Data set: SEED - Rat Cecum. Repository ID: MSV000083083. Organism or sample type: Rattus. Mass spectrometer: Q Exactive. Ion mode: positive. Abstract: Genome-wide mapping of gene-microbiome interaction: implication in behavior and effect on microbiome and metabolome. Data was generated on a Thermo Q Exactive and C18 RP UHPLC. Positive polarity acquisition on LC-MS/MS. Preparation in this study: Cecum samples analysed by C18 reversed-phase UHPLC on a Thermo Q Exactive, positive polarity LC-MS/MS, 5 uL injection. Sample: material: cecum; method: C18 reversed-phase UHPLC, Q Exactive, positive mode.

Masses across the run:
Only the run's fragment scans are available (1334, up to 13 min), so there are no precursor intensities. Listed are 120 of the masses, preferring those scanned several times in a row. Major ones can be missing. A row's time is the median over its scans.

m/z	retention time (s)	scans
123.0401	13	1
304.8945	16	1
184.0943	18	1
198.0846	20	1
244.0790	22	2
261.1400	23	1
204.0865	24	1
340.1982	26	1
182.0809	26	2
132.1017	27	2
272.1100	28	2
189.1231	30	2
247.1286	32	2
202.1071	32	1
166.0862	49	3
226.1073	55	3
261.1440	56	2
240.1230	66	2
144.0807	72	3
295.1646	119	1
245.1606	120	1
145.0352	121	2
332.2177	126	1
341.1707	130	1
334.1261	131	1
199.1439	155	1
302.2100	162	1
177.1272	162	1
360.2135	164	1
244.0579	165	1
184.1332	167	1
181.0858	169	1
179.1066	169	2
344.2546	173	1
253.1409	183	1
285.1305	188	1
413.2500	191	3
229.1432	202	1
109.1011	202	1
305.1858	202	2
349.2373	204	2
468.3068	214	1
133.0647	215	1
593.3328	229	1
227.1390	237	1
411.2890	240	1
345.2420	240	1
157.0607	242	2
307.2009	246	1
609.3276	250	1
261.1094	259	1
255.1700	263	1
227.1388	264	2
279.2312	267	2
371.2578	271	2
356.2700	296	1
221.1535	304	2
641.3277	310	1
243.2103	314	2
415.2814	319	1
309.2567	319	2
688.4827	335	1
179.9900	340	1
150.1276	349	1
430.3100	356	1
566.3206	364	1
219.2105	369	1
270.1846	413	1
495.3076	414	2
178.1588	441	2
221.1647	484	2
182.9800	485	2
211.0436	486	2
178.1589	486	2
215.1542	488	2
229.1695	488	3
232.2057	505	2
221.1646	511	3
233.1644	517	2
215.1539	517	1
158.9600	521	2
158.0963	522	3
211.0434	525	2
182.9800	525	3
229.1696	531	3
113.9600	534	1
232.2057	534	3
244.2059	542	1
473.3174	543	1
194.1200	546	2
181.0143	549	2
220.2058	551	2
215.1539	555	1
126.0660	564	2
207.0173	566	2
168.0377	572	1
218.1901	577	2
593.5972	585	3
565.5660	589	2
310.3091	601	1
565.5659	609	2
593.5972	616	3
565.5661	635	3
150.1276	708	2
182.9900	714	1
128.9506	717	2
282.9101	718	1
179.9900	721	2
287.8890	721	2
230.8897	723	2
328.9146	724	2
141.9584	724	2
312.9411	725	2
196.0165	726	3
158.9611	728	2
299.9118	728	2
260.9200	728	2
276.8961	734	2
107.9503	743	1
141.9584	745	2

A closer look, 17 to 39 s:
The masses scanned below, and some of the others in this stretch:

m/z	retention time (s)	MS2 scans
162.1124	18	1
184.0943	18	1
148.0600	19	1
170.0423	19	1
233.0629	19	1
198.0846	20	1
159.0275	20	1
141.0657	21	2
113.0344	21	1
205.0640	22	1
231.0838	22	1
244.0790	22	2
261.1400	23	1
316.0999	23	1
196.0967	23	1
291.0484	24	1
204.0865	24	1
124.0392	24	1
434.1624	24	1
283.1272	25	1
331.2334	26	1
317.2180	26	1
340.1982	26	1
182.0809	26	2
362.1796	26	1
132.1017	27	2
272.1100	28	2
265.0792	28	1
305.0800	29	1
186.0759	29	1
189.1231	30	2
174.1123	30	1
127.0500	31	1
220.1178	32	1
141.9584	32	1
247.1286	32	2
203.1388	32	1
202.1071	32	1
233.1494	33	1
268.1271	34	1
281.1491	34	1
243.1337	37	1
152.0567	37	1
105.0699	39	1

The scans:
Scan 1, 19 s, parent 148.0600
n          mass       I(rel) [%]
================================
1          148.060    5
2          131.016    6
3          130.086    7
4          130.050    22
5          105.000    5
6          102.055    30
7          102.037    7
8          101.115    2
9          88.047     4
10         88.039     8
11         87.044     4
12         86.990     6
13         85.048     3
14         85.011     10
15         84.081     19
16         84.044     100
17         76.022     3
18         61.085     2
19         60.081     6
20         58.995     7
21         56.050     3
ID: Formula C5H9NO4, ion [M+H]+. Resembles glutamic acid (NC(CCC(=O)O)C(=O)O) but not peak for peak; possibly an isomer. Ambiguous: 3-hydroxypropionyl glycine (O=C(O)CNC(=O)CCO) fits too. Belongs to Carboxylic acids and derivatives.
Peak formulas, by exact mass: 56.050 = C3H6N+ loss of C2H4O4; 84.044 = C4H6NO+ loss of CH2O2 + H2O; 102.055 = C4H8NO2+ loss of CH2O2; 130.050 = C5H8NO3+ loss of H2O; 148.060 = C5H10NO4+ (precursor)

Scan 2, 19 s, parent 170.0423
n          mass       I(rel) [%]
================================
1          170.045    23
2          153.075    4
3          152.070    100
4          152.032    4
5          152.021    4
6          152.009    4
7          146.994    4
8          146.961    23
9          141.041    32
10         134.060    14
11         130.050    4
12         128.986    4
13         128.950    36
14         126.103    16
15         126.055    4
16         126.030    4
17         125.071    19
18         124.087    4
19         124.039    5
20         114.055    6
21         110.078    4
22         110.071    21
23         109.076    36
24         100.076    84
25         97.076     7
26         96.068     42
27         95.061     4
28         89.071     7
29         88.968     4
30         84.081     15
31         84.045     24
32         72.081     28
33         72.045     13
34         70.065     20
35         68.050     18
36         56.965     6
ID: Comes out with scan 1, and the two masses fit one molecule, C5H9NO4, as [M+H]+ there and [M+Na]+ here. That would make the ion C5H9NNaO4+.

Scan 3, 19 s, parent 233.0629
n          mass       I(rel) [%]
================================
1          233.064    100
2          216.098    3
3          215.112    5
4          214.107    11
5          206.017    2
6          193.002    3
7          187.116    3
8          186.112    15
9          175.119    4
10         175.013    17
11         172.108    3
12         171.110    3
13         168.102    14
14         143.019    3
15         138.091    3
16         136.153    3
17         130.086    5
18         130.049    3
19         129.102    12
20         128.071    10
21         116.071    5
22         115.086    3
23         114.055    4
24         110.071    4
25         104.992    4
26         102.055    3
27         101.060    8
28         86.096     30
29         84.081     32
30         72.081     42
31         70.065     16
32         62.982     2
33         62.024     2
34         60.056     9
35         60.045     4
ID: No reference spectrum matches. No confident formula. Low-mass fragments fit 130.049 C5H8NO3+, 128.071 C6H10NO2+, 114.055 C5H8NO2+, 110.071 C5H8N3+, 102.055 C4H8NO2+, 101.060 C5H9O2+, 70.065 C4H8N+. Possible markers: 70.065 (proline immonium).

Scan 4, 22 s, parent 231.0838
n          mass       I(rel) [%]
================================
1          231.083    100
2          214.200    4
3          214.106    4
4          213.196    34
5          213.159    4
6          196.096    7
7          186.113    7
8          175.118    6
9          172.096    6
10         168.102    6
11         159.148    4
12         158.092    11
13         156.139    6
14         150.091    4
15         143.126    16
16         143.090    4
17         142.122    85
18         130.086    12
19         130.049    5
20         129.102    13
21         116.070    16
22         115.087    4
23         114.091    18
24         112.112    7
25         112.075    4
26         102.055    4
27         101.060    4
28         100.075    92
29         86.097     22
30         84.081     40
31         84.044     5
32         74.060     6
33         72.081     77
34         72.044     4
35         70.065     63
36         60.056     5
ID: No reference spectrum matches. No confident formula. Low-mass fragments fit 158.092 C6H12N3O2+, 100.075 C5H10NO+, 84.081 C5H10N+, 84.044 C4H6NO+, 74.060 C3H8NO+, 72.081 C4H10N+, 70.065 C4H8N+. Possible markers: 84.081 (lysine or pipecolate immonium), 70.065 (proline immonium).

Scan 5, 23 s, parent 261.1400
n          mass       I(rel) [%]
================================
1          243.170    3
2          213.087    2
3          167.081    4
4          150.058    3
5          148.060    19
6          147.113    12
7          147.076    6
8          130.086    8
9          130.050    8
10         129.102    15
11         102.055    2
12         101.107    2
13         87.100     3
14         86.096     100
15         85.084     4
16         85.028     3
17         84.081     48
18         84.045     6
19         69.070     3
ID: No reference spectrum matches. No confident formula. Low-mass fragments fit 147.113 C6H15N2O2+, 84.081 C5H10N+, 84.045 C4H6NO+. Possible markers: 84.081 (lysine or pipecolate immonium).

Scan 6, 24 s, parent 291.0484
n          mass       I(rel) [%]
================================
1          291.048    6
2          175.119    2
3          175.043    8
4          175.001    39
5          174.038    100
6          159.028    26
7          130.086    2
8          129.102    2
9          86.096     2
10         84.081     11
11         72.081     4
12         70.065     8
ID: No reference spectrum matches. Formula candidates: C8H12N4O6P+ 0.35. Low-mass fragments fit 84.081 C5H10N+, 70.065 C4H8N+.

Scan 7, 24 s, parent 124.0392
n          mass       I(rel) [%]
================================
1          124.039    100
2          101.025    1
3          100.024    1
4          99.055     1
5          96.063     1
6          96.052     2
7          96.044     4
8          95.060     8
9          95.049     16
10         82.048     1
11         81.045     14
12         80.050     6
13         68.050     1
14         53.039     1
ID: Ion formula C6H6NO2+; adduct and structure open.

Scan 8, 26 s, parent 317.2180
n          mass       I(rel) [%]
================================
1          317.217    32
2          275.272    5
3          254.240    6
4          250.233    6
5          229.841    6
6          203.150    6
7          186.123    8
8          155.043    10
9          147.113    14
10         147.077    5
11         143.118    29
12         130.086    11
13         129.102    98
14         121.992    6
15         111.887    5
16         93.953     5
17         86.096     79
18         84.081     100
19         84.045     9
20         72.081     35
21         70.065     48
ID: Likely formula C14H28N4O4 ([M+H]+, ion C14H29N4O4+). (p = 0.99). Likely class: Polypeptides.
Peak formulas, by exact mass: 70.065 = C4H8N+; 72.081 = C4H10N+; 84.045 = C4H6NO+; 84.081 = C5H10N+; 86.096 = C5H12N+; 129.102 = C6H13N2O+ loss of C8H16N2O3; 130.086 = C6H12NO2+ loss of C8H17N3O2; 143.118 = C7H15N2O+ loss of C7H14N2O3; 147.113 = C6H15N2O2+ loss of C8H14N2O2; 186.123 = C8H16N3O2+ loss of C6H13NO2; 203.150 = C8H19N4O2+ loss of C6H10O2; 317.217 = C14H29N4O4+ (precursor)
Ranked candidates for C14H28N4O4 [M+H]+: leucylglycyllysine, CC(C)CC(N)C(=O)NCC(=O)NC(CCCCN)C(=O)O: 0.15; isoleucylglycyllysine, CCC(C)C(N)C(=O)NCC(=O)NC(CCCCN)C(=O)O: 0.06; not listed: 0.79

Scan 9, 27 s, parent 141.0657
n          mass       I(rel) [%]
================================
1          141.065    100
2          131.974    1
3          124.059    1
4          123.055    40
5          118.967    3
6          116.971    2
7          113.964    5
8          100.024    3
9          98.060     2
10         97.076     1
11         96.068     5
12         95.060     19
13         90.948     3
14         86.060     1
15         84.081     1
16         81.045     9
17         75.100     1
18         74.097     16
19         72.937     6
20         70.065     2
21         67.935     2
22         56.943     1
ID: Likely formula C6H8N2O2 ([M+H]+, ion C6H9N2O2+). (p = 0.77).
Peak formulas, by exact mass: 70.065 = C4H8N+ loss of C2HNO2; 81.045 = C4H5N2+ loss of C2H4O2; 95.060 = C5H7N2+ loss of CH2O2; 98.060 = C5H8NO+ loss of HNCO; 123.055 = C6H7N2O+ loss of H2O; 141.065 = C6H9N2O2+ (precursor)
Ranked candidates for C6H8N2O2 [M+H]+: imidazole propionate, O=C(O)CCc1c[nH]cn1: 0.34; not listed: 0.66

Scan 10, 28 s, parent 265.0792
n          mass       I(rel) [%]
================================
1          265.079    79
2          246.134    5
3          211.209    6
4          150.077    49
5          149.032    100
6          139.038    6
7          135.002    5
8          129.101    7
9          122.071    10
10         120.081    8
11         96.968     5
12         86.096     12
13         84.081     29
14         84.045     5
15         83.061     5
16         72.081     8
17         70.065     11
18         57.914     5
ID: Tentatively Thymidine, Cc1cn(C2CC(O)C(CO)O2)c(=O)[nH]c1=O (C10H14N2O5, [M+Na]+). (p = 0.61). Likely class: Pyrimidine nucleosides.
Peak formulas, by exact mass: 70.065 = C4H8N+ loss of C6H6NNaO5; 72.081 = C4H10N+ loss of C6H4NNaO5; 83.061 = C4H7N2+ loss of C6H7NaO5; 84.045 = C4H6NO+ loss of C6H8NNaO4; 84.081 = C5H10N+ loss of C5H4NNaO5; 86.096 = C5H12N+ loss of C5H2NNaO5; 120.081 = C8H10N+ loss of C2H4NNaO5; 149.032 = C5H6N2NaO2+ loss of C5H8O3; 265.079 = C10H14N2NaO5+ (precursor)
Ranked candidates for C10H14N2O5 [M+Na]+: Thymidine, Cc1cn(C2CC(O)C(CO)O2)c(=O)[nH]c1=O: 0.61; Cc1cn(C2OCC(O)C2CO)c(=O)nc1O: 0.03; not listed: 0.36

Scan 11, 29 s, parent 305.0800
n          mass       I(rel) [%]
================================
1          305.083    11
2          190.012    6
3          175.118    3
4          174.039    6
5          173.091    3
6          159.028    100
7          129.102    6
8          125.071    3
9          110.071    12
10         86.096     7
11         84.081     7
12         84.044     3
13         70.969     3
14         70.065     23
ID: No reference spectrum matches. No confident formula. Low-mass fragments fit 129.102 C6H13N2O+, 110.071 C5H8N3+, 86.096 C5H12N+, 84.081 C5H10N+, 70.065 C4H8N+. Possible markers: 70.065 (proline immonium).

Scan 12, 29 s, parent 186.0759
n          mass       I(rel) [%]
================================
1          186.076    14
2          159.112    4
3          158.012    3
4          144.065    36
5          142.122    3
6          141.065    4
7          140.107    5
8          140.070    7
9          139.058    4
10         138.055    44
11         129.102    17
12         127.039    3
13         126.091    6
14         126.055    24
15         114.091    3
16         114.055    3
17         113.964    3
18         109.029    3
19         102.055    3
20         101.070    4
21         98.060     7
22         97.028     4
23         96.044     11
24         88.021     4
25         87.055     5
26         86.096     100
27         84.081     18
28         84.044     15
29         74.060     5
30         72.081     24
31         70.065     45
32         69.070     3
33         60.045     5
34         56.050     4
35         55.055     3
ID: Tentatively N-acetylglucosamine, CC(=O)NC1C(O)OC(CO)C(O)C1O (C8H15NO6, [M+H-2H2O]+). (p = 0.58).
Peak formulas, by exact mass: 60.045 = C2H6NO+ loss of C6H6O3; 70.065 = C4H8N+ loss of C4H4O4; 72.081 = C4H10N+ loss of C4H2O4; 74.060 = C3H8NO+ loss of C5H4O3; 84.044 = C4H6NO+ loss of C4H6O3; 84.081 = C5H10N+ loss of C3H2O4; 86.096 = C5H12N+ loss of C3O4; 96.044 = C5H6NO+ loss of C3H6O3; 98.060 = C5H8NO+ loss of C3H4O3; 126.055 = C6H8NO2+ loss of C2H4O2; 138.055 = C7H8NO2+ loss of CH4O2; 140.070 = C7H10NO2+ loss of CH2O2; 144.065 = C6H10NO3+ loss of C2H2O; 186.076 = C8H12NO4+ (precursor)
Ranked candidates: N-acetylglucosamine, CC(=O)NC1C(O)OC(CO)C(O)C1O as [M+H-2H2O]+: 0.58; CC(=O)NC1C2OCC(O2)C(O)C1O as [M+H-H2O]+: 0.06; N-Acetyl-D-Mannosamine, CC(=O)NC(C=O)C(O)C(O)C(O)CO as [M+H-2H2O]+: 0.04; CC(=O)NC1=CC(O)C(CO)OC1O as [M+H-H2O]+: 0.04; not listed: 0.28

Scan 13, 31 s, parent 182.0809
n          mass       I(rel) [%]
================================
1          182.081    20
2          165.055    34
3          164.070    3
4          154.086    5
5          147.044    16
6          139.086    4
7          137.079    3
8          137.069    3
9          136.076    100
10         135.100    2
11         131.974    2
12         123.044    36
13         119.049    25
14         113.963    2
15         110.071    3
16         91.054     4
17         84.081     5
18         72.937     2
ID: C9H11NO3, seen as [M+H]+. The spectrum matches Tyrosine, NC(Cc1ccc(O)cc1)C(=O)O (MSI level 2). Belongs to Carboxylic acids and derivatives.
Peak formulas, by exact mass: 91.054 = C7H7+ loss of C2H5NO3; 119.049 = C8H7O+ loss of CH5NO2; 123.044 = C7H7O2+ loss of C2H5NO; 136.076 = C8H10NO+ loss of CH2O2; 147.044 = C9H7O2+ loss of H2O + NH3; 165.055 = C9H9O3+ loss of NH3; 182.081 = C9H12NO3+ (precursor)

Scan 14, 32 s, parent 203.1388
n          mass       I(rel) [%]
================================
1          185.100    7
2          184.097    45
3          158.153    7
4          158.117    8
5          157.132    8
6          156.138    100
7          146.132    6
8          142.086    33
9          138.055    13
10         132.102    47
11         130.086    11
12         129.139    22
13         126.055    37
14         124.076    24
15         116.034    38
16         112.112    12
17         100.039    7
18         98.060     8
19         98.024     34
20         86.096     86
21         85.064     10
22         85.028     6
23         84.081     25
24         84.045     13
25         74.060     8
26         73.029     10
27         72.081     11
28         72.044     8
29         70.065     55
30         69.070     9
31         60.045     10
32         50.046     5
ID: Likely formula C9H18N2O3 ([M+H]+, ion C9H19N2O3+). (p = 0.84). Likely class: Carboxylic acids and derivatives.
Peak formulas, by exact mass: 60.045 = C2H6NO+ loss of C7H13NO2; 69.070 = C5H9+ loss of C4H10N2O3; 70.065 = C4H8N+ loss of C5H11NO3; 72.044 = C3H6NO+ loss of C6H13NO2; 72.081 = C4H10N+ loss of C5H9NO3; 73.029 = C3H5O2+ loss of C6H14N2O; 74.060 = C3H8NO+ loss of C6H11NO2; 84.045 = C4H6NO+ loss of C5H13NO2; 84.081 = C5H10N+ loss of C4H9NO3; 85.028 = C4H5O2+ loss of C5H14N2O; 85.064 = C5H9O+ loss of C4H10N2O2; 86.096 = C5H12N+ loss of C4H7NO3; 98.024 = C4H4NO2+; 98.060 = C5H8NO+ loss of C4H11NO2; 100.039 = C4H6NO2+ loss of C5H13NO; 112.112 = C7H14N+ loss of C2H5NO3; 116.034 = C4H6NO3+ loss of C5H13N; 124.076 = C7H10NO+; 126.055 = C6H8NO2+; 129.139 = C7H17N2+ loss of C2H2O3; 130.086 = C6H12NO2+ loss of C3H7NO; 132.102 = C6H14NO2+ loss of C3H5NO; 142.086 = C7H12NO2+ loss of C2H7NO; 158.117 = C8H16NO2+ loss of CH3NO
Ranked candidates for C9H18N2O3 [M+H]+: Ala-Leu, CC(C)CC(NC(=O)C(C)N)C(=O)O: 0.06; 2-(3-aminopropanoylamino)-3-methylpentanoic acid, CCC(C)C(NC(=O)CCN)C(=O)O: 0.05; Ala-Ile, CCC(C)C(NC(=O)C(C)N)C(=O)O: 0.04; not listed: 0.85

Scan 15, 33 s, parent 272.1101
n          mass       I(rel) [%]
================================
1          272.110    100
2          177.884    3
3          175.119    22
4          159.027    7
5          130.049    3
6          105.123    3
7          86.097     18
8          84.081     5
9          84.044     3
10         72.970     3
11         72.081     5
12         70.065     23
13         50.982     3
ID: Ion formula C10H19NNaO6+; adduct and structure open. This ion alone may not settle the call. (p = 0.93).
Peak formulas, by exact mass: 70.065 = C4H8N+; 72.081 = C4H10N+; 84.044 = C4H6NO+ loss of C6H13NaO5; 84.081 = C5H10N+ loss of C5H9NaO6; 86.097 = C5H12N+ loss of C5H7NaO6; 130.049 = C5H8NO3+ loss of C5H11NaO3; 159.027 = C4H8NaO5+ loss of C6H11NO; 272.110 = C10H19NNaO6+ (precursor)

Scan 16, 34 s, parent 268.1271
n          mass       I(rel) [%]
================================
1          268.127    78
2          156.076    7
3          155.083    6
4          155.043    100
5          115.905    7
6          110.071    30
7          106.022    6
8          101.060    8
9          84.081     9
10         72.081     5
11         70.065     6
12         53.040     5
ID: Likely formula C10H19N3O4 ([M+Na]+, ion C10H19N3NaO4+). (p = 0.74). Likely class: Carboxylic acids and derivatives.
Peak formulas, by exact mass: 70.065 = C4H8N+ loss of C6H11N2NaO4; 72.081 = C4H10N+ loss of C6H9N2NaO4; 84.081 = C5H10N+ loss of C5H9N2NaO4; 101.060 = C5H9O2+ loss of C5H10N3NaO2; 110.071 = C5H8N3+ loss of C5H11NaO4; 155.043 = C4H8N2NaO3+ loss of C6H11NO; 156.076 = C6H10N3O2+ loss of C4H9NaO2; 268.127 = C10H19N3NaO4+ (precursor)

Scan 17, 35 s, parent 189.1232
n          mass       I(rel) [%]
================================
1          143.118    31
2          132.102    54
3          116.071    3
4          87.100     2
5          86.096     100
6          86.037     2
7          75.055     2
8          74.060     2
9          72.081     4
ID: Likely formula C8H16N2O3 ([M+H]+, ion C8H17N2O3+). (p = 0.97). Likely class: Carboxylic acids and derivatives.
Peak formulas, by exact mass: 86.096 = C5H12N+ loss of C3H5NO3; 132.102 = C6H14NO2+ loss of C2H3NO; 143.118 = C7H15N2O+ loss of CH2O2
Ranked candidates for C8H16N2O3 [M+H]+: Gly-Ile, CCC(C)C(NC(=O)CN)C(=O)O: 0.15; Gly-Leu, CC(C)CC(NC(=O)CN)C(=O)O: 0.12; not listed: 0.73

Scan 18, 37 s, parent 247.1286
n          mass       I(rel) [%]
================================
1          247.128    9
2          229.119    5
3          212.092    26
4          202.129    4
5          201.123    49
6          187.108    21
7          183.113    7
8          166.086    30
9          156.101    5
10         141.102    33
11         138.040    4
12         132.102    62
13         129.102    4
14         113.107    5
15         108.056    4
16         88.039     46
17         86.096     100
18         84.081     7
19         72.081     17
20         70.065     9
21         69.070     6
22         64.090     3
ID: [M+H]+, C10H18N2O5, CC(C)CC(NC(=O)C(N)CC(=O)O)C(=O)O, aspartylleucine [level 2] No standard was run, so an isomer is possible. Belongs to Carboxylic acids and derivatives.
Peak formulas, by exact mass: 69.070 = C5H9+ loss of C5H10N2O5; 70.065 = C4H8N+ loss of C6H11NO5; 72.081 = C4H10N+ loss of C6H9NO5; 84.081 = C5H10N+ loss of C5H9NO5; 86.096 = C5H12N+ loss of C5H7NO5; 88.039 = C3H6NO2+ loss of C7H13NO3; 113.107 = C6H13N2+ loss of C4H6O5; 129.102 = C6H13N2O+ loss of C4H6O4; 132.102 = C6H14NO2+ loss of C4H5NO3; 141.102 = C7H13N2O+ loss of C3H6O4; 156.101 = C8H14NO2+ loss of C2H5NO3; 166.086 = C9H12NO2+; 183.113 = C9H15N2O2+ loss of CH2O2 + H2O; 187.108 = C8H15N2O3+ loss of C2H4O2; 201.123 = C9H17N2O3+ loss of CH2O2; 212.092 = C10H14NO4+ loss of H2O + NH3; 229.119 = C10H17N2O4+ loss of H2O; 247.128 = C10H19N2O5+ (precursor)

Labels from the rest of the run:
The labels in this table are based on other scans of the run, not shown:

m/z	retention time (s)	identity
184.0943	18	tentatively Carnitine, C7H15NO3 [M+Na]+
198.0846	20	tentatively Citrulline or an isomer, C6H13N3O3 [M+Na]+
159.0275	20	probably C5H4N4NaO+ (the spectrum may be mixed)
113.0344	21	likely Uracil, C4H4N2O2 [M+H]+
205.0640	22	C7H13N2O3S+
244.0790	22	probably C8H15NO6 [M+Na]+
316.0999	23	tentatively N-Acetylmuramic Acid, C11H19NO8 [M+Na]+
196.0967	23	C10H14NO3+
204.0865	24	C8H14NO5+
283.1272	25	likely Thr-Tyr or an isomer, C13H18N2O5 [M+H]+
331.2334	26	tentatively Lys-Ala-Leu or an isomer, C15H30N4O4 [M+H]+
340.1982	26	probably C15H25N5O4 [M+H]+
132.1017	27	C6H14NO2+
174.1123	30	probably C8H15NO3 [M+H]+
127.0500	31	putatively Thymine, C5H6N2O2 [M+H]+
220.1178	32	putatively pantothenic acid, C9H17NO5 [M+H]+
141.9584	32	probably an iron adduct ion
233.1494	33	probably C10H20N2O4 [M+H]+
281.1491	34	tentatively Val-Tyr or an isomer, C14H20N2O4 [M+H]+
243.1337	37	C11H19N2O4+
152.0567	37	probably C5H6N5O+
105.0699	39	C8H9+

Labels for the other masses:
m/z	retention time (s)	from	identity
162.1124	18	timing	probably [M+H]+ of the molecule that gives 184.0943 (tentatively Carnitine)
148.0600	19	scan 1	tentatively glutamic acid or an isomer, C5H9NO4 [M+H]+
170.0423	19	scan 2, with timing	probably [M+Na]+ of the molecule that gives 148.0600 (tentatively glutamic acid or an isomer)
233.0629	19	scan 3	unknown
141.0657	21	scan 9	probably C6H8N2O2 [M+H]+
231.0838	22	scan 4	unknown
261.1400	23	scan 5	unknown
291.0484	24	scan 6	unknown
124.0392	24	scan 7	probably C6H6NO2+
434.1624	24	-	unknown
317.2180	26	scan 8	probably C14H28N4O4 [M+H]+
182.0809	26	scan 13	putatively Tyrosine, C9H11NO3 [M+H]+
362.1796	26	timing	probably [M+Na]+ of the molecule that gives 340.1982 (C15H25N5O4)
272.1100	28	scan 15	probably C10H19NNaO6+
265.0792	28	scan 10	tentatively Thymidine, C10H14N2O5 [M+Na]+
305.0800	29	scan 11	unknown
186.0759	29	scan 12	tentatively N-acetylglucosamine, C8H15NO6 [M+H-2H2O]+
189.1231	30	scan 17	probably C8H16N2O3 [M+H]+
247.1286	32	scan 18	putatively aspartylleucine or an isomer, C10H18N2O5 [M+H]+
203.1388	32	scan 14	probably C9H18N2O3 [M+H]+
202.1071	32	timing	probably [M+H-H2O]+ of the molecule that gives 220.1178 (putatively pantothenic acid)
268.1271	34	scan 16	probably C10H19N3O4 [M+Na]+

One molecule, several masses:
- At 18 s, 2 masses probably come from one molecule, tentatively Carnitine (C7H15NO3): 184.0943 [M+Na]+ and 162.1124 [M+H]+.
- At 19 s, 2 masses probably come from one molecule, tentatively glutamic acid or an isomer (C5H9NO4): 148.0600 [M+H]+ and 170.0423 [M+Na]+.
- At 26 s, 2 masses probably come from one molecule, C15H25N5O4: 340.1982 [M+H]+ and 362.1796 [M+Na]+.
- At 32 s, 2 masses probably come from one molecule, putatively pantothenic acid (C9H17NO5): 220.1178 [M+H]+ and 202.1071 [M+H-H2O]+.